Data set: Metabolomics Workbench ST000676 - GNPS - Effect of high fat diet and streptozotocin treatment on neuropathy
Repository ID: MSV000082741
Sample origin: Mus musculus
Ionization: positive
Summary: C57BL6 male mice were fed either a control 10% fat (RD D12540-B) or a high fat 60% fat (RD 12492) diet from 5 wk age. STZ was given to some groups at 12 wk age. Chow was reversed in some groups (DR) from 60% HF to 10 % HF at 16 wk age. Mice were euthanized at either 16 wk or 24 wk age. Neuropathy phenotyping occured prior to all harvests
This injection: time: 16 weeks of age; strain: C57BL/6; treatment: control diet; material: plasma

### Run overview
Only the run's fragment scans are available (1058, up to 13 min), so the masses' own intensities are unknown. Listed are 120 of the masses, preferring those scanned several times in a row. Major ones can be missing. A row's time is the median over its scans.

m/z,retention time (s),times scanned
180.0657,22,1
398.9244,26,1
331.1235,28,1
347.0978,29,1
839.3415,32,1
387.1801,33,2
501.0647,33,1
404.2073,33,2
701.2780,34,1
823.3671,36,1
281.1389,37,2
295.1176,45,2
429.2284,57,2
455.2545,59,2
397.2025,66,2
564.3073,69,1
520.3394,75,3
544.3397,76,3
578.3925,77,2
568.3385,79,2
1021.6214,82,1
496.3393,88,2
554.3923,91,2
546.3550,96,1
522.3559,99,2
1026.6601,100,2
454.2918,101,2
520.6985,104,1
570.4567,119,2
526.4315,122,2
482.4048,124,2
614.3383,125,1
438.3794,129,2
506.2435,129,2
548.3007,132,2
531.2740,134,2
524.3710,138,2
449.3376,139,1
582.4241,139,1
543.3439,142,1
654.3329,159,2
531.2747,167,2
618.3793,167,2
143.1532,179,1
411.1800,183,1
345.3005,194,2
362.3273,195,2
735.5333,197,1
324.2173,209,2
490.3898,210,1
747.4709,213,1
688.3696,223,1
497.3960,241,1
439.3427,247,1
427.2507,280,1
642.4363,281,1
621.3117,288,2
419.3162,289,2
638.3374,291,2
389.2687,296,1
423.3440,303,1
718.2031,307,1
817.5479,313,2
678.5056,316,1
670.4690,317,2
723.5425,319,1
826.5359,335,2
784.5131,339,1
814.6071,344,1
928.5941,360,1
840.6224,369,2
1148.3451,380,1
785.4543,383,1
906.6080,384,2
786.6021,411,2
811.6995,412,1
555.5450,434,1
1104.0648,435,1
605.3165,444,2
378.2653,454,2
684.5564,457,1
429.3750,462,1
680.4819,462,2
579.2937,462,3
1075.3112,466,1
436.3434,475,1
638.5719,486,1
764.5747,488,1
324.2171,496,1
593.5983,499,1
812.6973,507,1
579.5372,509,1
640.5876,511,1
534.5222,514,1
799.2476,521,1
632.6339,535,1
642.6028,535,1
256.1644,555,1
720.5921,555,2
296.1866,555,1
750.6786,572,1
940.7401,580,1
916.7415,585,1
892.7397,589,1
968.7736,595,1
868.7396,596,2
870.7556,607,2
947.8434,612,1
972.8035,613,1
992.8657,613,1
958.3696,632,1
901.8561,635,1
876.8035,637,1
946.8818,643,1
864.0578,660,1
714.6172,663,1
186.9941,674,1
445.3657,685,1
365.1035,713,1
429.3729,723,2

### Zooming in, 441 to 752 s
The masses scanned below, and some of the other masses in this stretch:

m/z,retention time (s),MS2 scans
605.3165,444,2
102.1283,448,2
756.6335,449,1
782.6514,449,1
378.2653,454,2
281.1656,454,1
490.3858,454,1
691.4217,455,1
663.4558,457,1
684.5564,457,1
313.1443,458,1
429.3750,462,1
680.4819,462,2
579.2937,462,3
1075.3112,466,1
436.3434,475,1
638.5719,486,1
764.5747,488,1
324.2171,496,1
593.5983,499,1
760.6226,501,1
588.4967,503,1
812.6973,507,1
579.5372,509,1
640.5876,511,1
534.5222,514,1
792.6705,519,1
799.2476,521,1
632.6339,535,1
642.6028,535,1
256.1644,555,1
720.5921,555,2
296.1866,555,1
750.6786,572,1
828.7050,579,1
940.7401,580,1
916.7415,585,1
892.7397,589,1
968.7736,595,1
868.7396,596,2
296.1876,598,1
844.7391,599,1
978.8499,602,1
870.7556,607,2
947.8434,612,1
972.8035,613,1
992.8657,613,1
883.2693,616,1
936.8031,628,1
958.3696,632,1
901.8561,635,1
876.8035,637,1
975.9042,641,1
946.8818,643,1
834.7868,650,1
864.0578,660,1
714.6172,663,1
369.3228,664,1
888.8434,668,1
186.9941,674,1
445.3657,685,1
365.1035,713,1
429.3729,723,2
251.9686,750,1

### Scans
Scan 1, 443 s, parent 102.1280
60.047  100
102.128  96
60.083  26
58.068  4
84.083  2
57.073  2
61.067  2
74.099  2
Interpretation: Best ion formula, uncertain: C6H16N+.

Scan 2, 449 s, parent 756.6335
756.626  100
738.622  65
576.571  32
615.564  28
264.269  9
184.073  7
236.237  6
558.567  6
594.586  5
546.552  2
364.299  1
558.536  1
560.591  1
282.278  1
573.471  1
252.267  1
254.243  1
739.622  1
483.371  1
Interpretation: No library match. No formula scored well. Neutral losses: H2O to 738.622, C6H12O6 to 576.571.

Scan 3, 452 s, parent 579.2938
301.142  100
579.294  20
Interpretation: Best ion formula, uncertain: C32H44NaO8+. This scan alone may not settle the call.
Assigned peaks:
- 301.142 = C16H22NaO4+
- 579.294 = C32H44NaO8+ precursor

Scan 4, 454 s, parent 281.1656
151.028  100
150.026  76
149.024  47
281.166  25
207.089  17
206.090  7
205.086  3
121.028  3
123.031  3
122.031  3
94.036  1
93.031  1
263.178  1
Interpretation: Best ion formula, uncertain: C16H23O4+. What was isolated is the M+2 isotope of that ion.

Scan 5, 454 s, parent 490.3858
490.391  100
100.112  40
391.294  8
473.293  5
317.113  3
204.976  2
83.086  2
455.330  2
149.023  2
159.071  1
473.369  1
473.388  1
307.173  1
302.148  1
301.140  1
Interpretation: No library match. No formula scored well. Small ions: 100.112 C6H14N+, 83.086 C6H11+.

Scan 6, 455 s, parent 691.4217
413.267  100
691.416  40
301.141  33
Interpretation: Best ion formula, uncertain: C40H60NaO8+. This scan alone may not settle the call.
Assigned peaks:
- 301.141 = C16H22NaO4+
- 691.416 = C40H60NaO8+ precursor

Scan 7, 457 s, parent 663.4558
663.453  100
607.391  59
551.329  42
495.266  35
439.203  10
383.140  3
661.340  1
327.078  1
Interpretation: [M+H]+, C42H63O4P, CC(C)(C)c1ccc(OP(=O)(Oc2ccc(C(C)(C)C)cc2C(C)(C)C)Oc2ccc(C(C)(C)C)cc2C(C)(C)C)c(C(C)(C)C)c1, Tris(2,4-di-tert-butylphenyl)phosphate [level 2] No standard was run, so an isomer is possible. Class: Organic phosphoric acids and derivatives.
Assigned peaks:
- 383.140 = C22H24O4P+
- 439.203 = C26H32O4P+
- 495.266 = C30H40O4P+
- 551.329 = C34H48O4P+
- 607.391 = C38H56O4P+ loss of C4H8
- 663.453 = C42H64O4P+ precursor

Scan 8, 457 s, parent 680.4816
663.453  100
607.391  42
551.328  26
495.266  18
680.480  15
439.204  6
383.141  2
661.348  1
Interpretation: Appears at about the same time as scan 7, and the two masses fit one molecule, C42H63O4P, as [M+H]+ there and [M+NH4]+ here. [M+NH4]+ of C42H63O4P; best candidate, uncertain: Tris(2,4-di-tert-butylphenyl)phosphate, CC(C)(C)c1ccc(OP(=O)(Oc2ccc(C(C)(C)C)cc2C(C)(C)C)Oc2ccc(C(C)(C)C)cc2C(C)(C)C)c(C(C)(C)C)c1. Class: Organic phosphoric acids and derivatives.
Chance of each structure for C42H63O4P [M+NH4]+:
- Tris(2,4-di-tert-butylphenyl)phosphate, CC(C)(C)c1ccc(OP(=O)(Oc2ccc(C(C)(C)C)cc2C(C)(C)C)Oc2ccc(C(C)(C)C)cc2C(C)(C)C)c(C(C)(C)C)c1 0.61
- tris(3,5-ditert-butylphenyl) phosphate, CC(C)(C)c1cc(OP(=O)(Oc2cc(C(C)(C)C)cc(C(C)(C)C)c2)Oc2cc(C(C)(C)C)cc(C(C)(C)C)c2)cc(C(C)(C)C)c1 0.04
- other 0.35
Assigned peaks:
- 439.204 = C26H32O4P+
- 495.266 = C30H40O4P+
- 551.328 = C34H48O4P+
- 607.391 = C38H56O4P+ loss of C4H11N
- 663.453 = C42H64O4P+ loss of NH3
- 680.480 = C42H67NO4P+ precursor

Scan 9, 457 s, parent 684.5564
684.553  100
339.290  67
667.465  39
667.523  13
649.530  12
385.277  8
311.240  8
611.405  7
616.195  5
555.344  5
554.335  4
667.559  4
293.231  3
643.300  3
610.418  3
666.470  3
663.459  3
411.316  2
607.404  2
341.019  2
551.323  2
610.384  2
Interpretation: Best ion formula, uncertain: C43H74NO5+. This scan alone may not settle the call.

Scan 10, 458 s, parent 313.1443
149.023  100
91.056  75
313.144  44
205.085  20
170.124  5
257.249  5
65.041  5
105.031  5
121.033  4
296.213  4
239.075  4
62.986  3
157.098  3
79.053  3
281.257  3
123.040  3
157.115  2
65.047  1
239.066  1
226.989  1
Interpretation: [M+H]+ of C19H20O4; probably Benzyl butyl phthalate, CCCCOC(=O)c1ccccc1C(=O)OCc1ccccc1 or a near isomer. This scan alone may not settle the call.
Assigned peaks:
- 149.023 = C8H5O3+
- 313.144 = C19H21O4+ precursor

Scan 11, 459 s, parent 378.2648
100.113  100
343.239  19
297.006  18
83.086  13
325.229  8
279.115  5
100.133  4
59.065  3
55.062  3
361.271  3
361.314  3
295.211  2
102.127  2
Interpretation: C22H36NO4+; most likely C22H35NO4 as [M+H]+. No structure assigned. Class: Benzene and substituted derivatives. This scan alone may not settle the call.
Chance of each structure for C22H35NO4 [M+H]+:
- CCCCCCCCOC(=O)c1ccccc1C(=O)OCCN(CC)CC 0.11
- other 0.89
Assigned peaks:
- 83.086 = C6H11+
- 100.113 = C6H14N+

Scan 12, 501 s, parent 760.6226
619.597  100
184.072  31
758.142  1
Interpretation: The ion is C43H87NO7P+. Class: Glycerophospholipids.

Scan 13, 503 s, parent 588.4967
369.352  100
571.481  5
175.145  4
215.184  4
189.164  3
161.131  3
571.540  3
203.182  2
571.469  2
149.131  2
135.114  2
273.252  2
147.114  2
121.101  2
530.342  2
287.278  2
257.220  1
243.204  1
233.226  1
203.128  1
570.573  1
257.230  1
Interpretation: [M+NH4]+ of C37H62O4; a weak lead is CC(C)CCCC(C)C1CCC2C3CC=C4CC(OC(=O)CCCCCCCCC(=O)O)CCC4(C)C3CCC12C or something close to it. Class: Steroids and steroid derivatives.
Chance of each structure for C37H62O4 [M+NH4]+:
- CC(C)CCCC(C)C1CCC2C3CC=C4CC(OC(=O)CCCCCCCCC(=O)O)CCC4(C)C3CCC12C 0.42
- COCC(=O)CC(CC(C)C)C(=O)OC1CCC2(C)C(=CCC3C2CCC2(C)C(C(C)CCCC(C)C)CCC32)C1 0.07
- CCC(C)C(=O)OCCCCC(=O)OC1CCC2(C)C(=CCC3C2CCC2(C)C(C(C)CCCC(C)C)CCC32)C1 0.04
- CCCCCCOC(=O)CCC(=O)OC1CCC2(C)C(=CCC3C2CCC2(C)C(C(C)CCCC(C)C)CCC32)C1 0.04
- other 0.43
Assigned peaks:
- 369.352 = C27H45+

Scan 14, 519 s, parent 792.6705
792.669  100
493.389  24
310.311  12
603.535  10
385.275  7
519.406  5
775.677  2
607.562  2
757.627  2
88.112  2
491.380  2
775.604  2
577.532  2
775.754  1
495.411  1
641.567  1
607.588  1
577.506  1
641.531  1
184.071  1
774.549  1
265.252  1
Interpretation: Likely the lipid HexCer 42:2;O2 (C48H91NO8, [M+H-H2O]+).
Assigned peaks:
- 88.112 = C5H14N+
- 310.311 = C20H40NO+
- 385.275 = C25H37O3+
- 493.389 = C30H53O5+
- 519.406 = C32H55O5+
- 577.506 = C33H69O7+
- 603.535 = C39H71O4+
- 792.669 = C48H90NO7+ precursor

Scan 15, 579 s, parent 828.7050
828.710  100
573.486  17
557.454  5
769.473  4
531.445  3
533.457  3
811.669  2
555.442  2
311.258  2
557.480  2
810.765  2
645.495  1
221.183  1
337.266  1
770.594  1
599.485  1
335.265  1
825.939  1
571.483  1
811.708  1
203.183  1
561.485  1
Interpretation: [M+NH4]+ of TG 49:5, C52H90O6 (rule-based lipid annotation). Sum composition; the individual chains are not resolved.
Assigned peaks:
- 311.258 = C19H35O3+
- 533.457 = C34H61O4+
- 555.442 = C36H59O4+
- 557.454 = C36H61O4+
- 557.480 = C33H65O6+
- 573.486 = C37H65O4+
- 828.710 = C52H94NO6+ precursor

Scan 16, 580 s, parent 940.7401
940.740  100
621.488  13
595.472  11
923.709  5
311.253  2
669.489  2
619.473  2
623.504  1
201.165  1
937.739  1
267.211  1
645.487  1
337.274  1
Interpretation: Lipid: TG 58:12 (C61H94O6, [M+NH4]+).
Assigned peaks:
- 201.165 = C15H21+
- 267.211 = C20H27+
- 337.274 = C21H37O3+
- 595.472 = C39H63O4+
- 619.473 = C41H63O4+
- 621.488 = C41H65O4+
- 623.504 = C41H67O4+
- 645.487 = C43H65O4+
- 669.489 = C45H65O4+
- 923.709 = C61H95O6+ loss of NH3
- 940.740 = C61H98NO6+ precursor

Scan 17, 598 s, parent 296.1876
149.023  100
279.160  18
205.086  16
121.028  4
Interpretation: [M+NH4]+ of C16H22O4; probably Dibutyl phthalate, CCCCOC(=O)c1ccccc1C(=O)OCCCC or a near isomer. Class: Benzene and substituted derivatives.
Chance of each structure for C16H22O4 [M+NH4]+:
- Dibutyl phthalate, CCCCOC(=O)c1ccccc1C(=O)OCCCC 0.45
- Diisobutyl phthalate, CC(C)COC(=O)c1ccccc1C(=O)OCC(C)C 0.03
- other 0.52
Assigned peaks:
- 149.023 = C8H5O3+
- 279.160 = C16H23O4+ loss of NH3

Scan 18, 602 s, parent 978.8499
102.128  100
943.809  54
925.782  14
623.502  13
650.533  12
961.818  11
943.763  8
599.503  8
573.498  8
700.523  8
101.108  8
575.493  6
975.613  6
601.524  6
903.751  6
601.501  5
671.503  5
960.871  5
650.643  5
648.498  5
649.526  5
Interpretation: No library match. No formula scored well. Neutral losses: H2O + NH3 to 943.809. Small ions: 102.128 C6H16N+.

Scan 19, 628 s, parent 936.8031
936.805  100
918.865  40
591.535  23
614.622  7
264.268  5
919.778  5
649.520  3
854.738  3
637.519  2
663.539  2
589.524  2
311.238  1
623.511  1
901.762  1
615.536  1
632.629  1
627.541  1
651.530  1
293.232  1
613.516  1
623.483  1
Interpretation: Level 3: TG 57:7 | C60H102O6 | [M+NH4]+.
Assigned peaks:
- 264.268 = C18H34N+
- 591.535 = C38H71O4+
- 614.622 = C42H80NO+
- 637.519 = C42H69O4+
- 649.520 = C43H69O4+
- 663.539 = C44H71O4+
- 854.738 = C58H96NO3+
- 919.778 = C60H103O6+ loss of NH3
- 936.805 = C60H106NO6+ precursor

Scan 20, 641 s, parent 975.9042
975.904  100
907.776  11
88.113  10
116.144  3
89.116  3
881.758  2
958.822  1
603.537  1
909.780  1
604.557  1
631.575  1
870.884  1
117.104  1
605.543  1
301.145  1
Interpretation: Best ion formula, uncertain: C61H119N2O6+. This ion alone may not settle the call.

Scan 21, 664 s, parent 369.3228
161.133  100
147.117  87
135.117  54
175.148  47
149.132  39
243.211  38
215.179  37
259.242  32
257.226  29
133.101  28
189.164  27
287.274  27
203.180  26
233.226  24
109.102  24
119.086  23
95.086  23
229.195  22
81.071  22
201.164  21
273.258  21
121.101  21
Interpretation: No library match. Ranked ion formulas (unconfirmed): C20H41N4O2+ 0.09. Small ions: 161.133 C12H17+, 149.132 C11H17+, 147.117 C11H15+, 135.117 C10H15+, 133.101 C10H13+, 121.101 C9H13+, 119.086 C9H11+, 109.102 C8H13+, 95.086 C7H11+.

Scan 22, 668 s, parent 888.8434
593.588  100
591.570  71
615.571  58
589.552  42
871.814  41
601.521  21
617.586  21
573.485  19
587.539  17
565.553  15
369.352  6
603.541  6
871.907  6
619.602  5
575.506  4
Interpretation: Best ion formula, uncertain: C57H110NO5+.
Assigned peaks:
- 369.352 = C27H45+
- 565.553 = C37H73O3+
- 575.506 = C37H67O4+
- 587.539 = C39H71O3+
- 591.570 = C39H75O3+
- 593.588 = C39H77O3+
- 615.571 = C41H75O3+
- 617.586 = C41H77O3+
- 619.602 = C41H79O3+
- 871.814 = C57H107O5+ loss of NH3

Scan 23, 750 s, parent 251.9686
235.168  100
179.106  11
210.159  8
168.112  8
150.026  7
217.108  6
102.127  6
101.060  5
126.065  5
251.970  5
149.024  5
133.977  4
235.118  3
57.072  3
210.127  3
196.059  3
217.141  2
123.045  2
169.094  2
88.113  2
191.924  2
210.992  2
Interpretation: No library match. No formula scored well.

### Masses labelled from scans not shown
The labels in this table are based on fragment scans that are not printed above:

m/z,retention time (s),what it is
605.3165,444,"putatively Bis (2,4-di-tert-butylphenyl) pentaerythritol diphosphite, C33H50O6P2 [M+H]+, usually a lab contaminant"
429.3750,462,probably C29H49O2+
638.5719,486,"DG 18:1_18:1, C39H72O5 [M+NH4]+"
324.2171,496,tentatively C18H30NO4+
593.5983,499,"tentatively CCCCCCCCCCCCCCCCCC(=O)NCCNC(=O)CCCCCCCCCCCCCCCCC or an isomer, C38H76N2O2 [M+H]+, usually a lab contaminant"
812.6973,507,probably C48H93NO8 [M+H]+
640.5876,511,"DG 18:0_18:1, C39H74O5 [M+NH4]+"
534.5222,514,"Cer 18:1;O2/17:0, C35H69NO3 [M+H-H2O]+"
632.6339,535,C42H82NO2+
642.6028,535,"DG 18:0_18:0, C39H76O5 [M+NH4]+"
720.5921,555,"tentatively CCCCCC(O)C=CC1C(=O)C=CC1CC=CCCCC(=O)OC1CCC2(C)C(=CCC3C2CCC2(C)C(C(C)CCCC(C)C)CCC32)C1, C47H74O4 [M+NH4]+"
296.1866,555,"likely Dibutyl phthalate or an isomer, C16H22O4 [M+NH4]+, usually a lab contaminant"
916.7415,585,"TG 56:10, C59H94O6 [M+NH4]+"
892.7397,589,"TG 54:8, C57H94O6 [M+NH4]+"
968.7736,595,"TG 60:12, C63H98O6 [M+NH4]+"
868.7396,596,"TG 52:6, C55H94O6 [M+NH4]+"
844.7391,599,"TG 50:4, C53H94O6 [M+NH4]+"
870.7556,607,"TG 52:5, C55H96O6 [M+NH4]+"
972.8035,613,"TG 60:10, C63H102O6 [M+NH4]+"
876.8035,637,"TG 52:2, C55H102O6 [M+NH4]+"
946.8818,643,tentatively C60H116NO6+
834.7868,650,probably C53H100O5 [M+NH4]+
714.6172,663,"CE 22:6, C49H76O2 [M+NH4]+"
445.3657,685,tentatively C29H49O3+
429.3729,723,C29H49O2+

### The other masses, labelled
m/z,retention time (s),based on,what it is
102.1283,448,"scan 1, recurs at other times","tentatively C6H16N+ (perhaps background, or a peak's tail)"
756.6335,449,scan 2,unlabelled
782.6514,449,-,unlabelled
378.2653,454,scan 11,probably C22H35NO4 [M+H]+
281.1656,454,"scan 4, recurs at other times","perhaps an isotope peak of C16H23O4+ (perhaps background, or a peak's tail)"
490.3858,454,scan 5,unlabelled
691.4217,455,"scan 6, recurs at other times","tentatively C40H60NaO8+ (perhaps background, or a peak's tail)"
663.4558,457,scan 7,"putatively Tris(2,4-di-tert-butylphenyl)phosphate, C42H63O4P [M+H]+, usually a lab contaminant"
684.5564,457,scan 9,tentatively C43H74NO5+
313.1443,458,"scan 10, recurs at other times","likely Benzyl butyl phthalate or an isomer, C19H20O4 [M+H]+, usually a lab contaminant (perhaps background, or a peak's tail)"
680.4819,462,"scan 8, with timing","probably [M+NH4]+ of the molecule that gives 663.4558 (putatively Tris(2,4-di-tert-butylphenyl)phosphate), usually a lab contaminant"
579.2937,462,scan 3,tentatively C32H44NaO8+
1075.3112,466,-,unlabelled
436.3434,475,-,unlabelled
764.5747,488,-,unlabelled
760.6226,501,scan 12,C43H87NO7P+
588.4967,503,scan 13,"tentatively CC(C)CCCC(C)C1CCC2C3CC=C4CC(OC(=O)CCCCCCCCC(=O)O)CCC4(C)C3CCC12C or an isomer, C37H62O4 [M+NH4]+"
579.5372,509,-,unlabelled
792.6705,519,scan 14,"likely HexCer 42:2;O2, C48H91NO8 [M+H-H2O]+"
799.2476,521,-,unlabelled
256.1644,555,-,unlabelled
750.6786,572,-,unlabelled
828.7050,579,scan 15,"TG 49:5, C52H90O6 [M+NH4]+"
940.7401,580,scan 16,"TG 58:12, C61H94O6 [M+NH4]+"
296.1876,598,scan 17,"likely Dibutyl phthalate or an isomer, C16H22O4 [M+NH4]+, usually a lab contaminant"
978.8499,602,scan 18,unlabelled
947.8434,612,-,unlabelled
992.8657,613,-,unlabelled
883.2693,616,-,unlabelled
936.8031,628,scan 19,"TG 57:7, C60H102O6 [M+NH4]+"
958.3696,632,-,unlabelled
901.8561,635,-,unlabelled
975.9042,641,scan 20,tentatively C61H119N2O6+
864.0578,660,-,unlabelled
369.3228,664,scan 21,unlabelled
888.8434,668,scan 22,tentatively C57H110NO5+
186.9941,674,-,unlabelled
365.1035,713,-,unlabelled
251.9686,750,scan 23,unlabelled

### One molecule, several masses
- At 457 s, 2 masses probably come from one molecule, putatively Tris(2,4-di-tert-butylphenyl)phosphate (C42H63O4P), usually a lab contaminant: 663.4558 [M+H]+ and 680.4819 [M+NH4]+.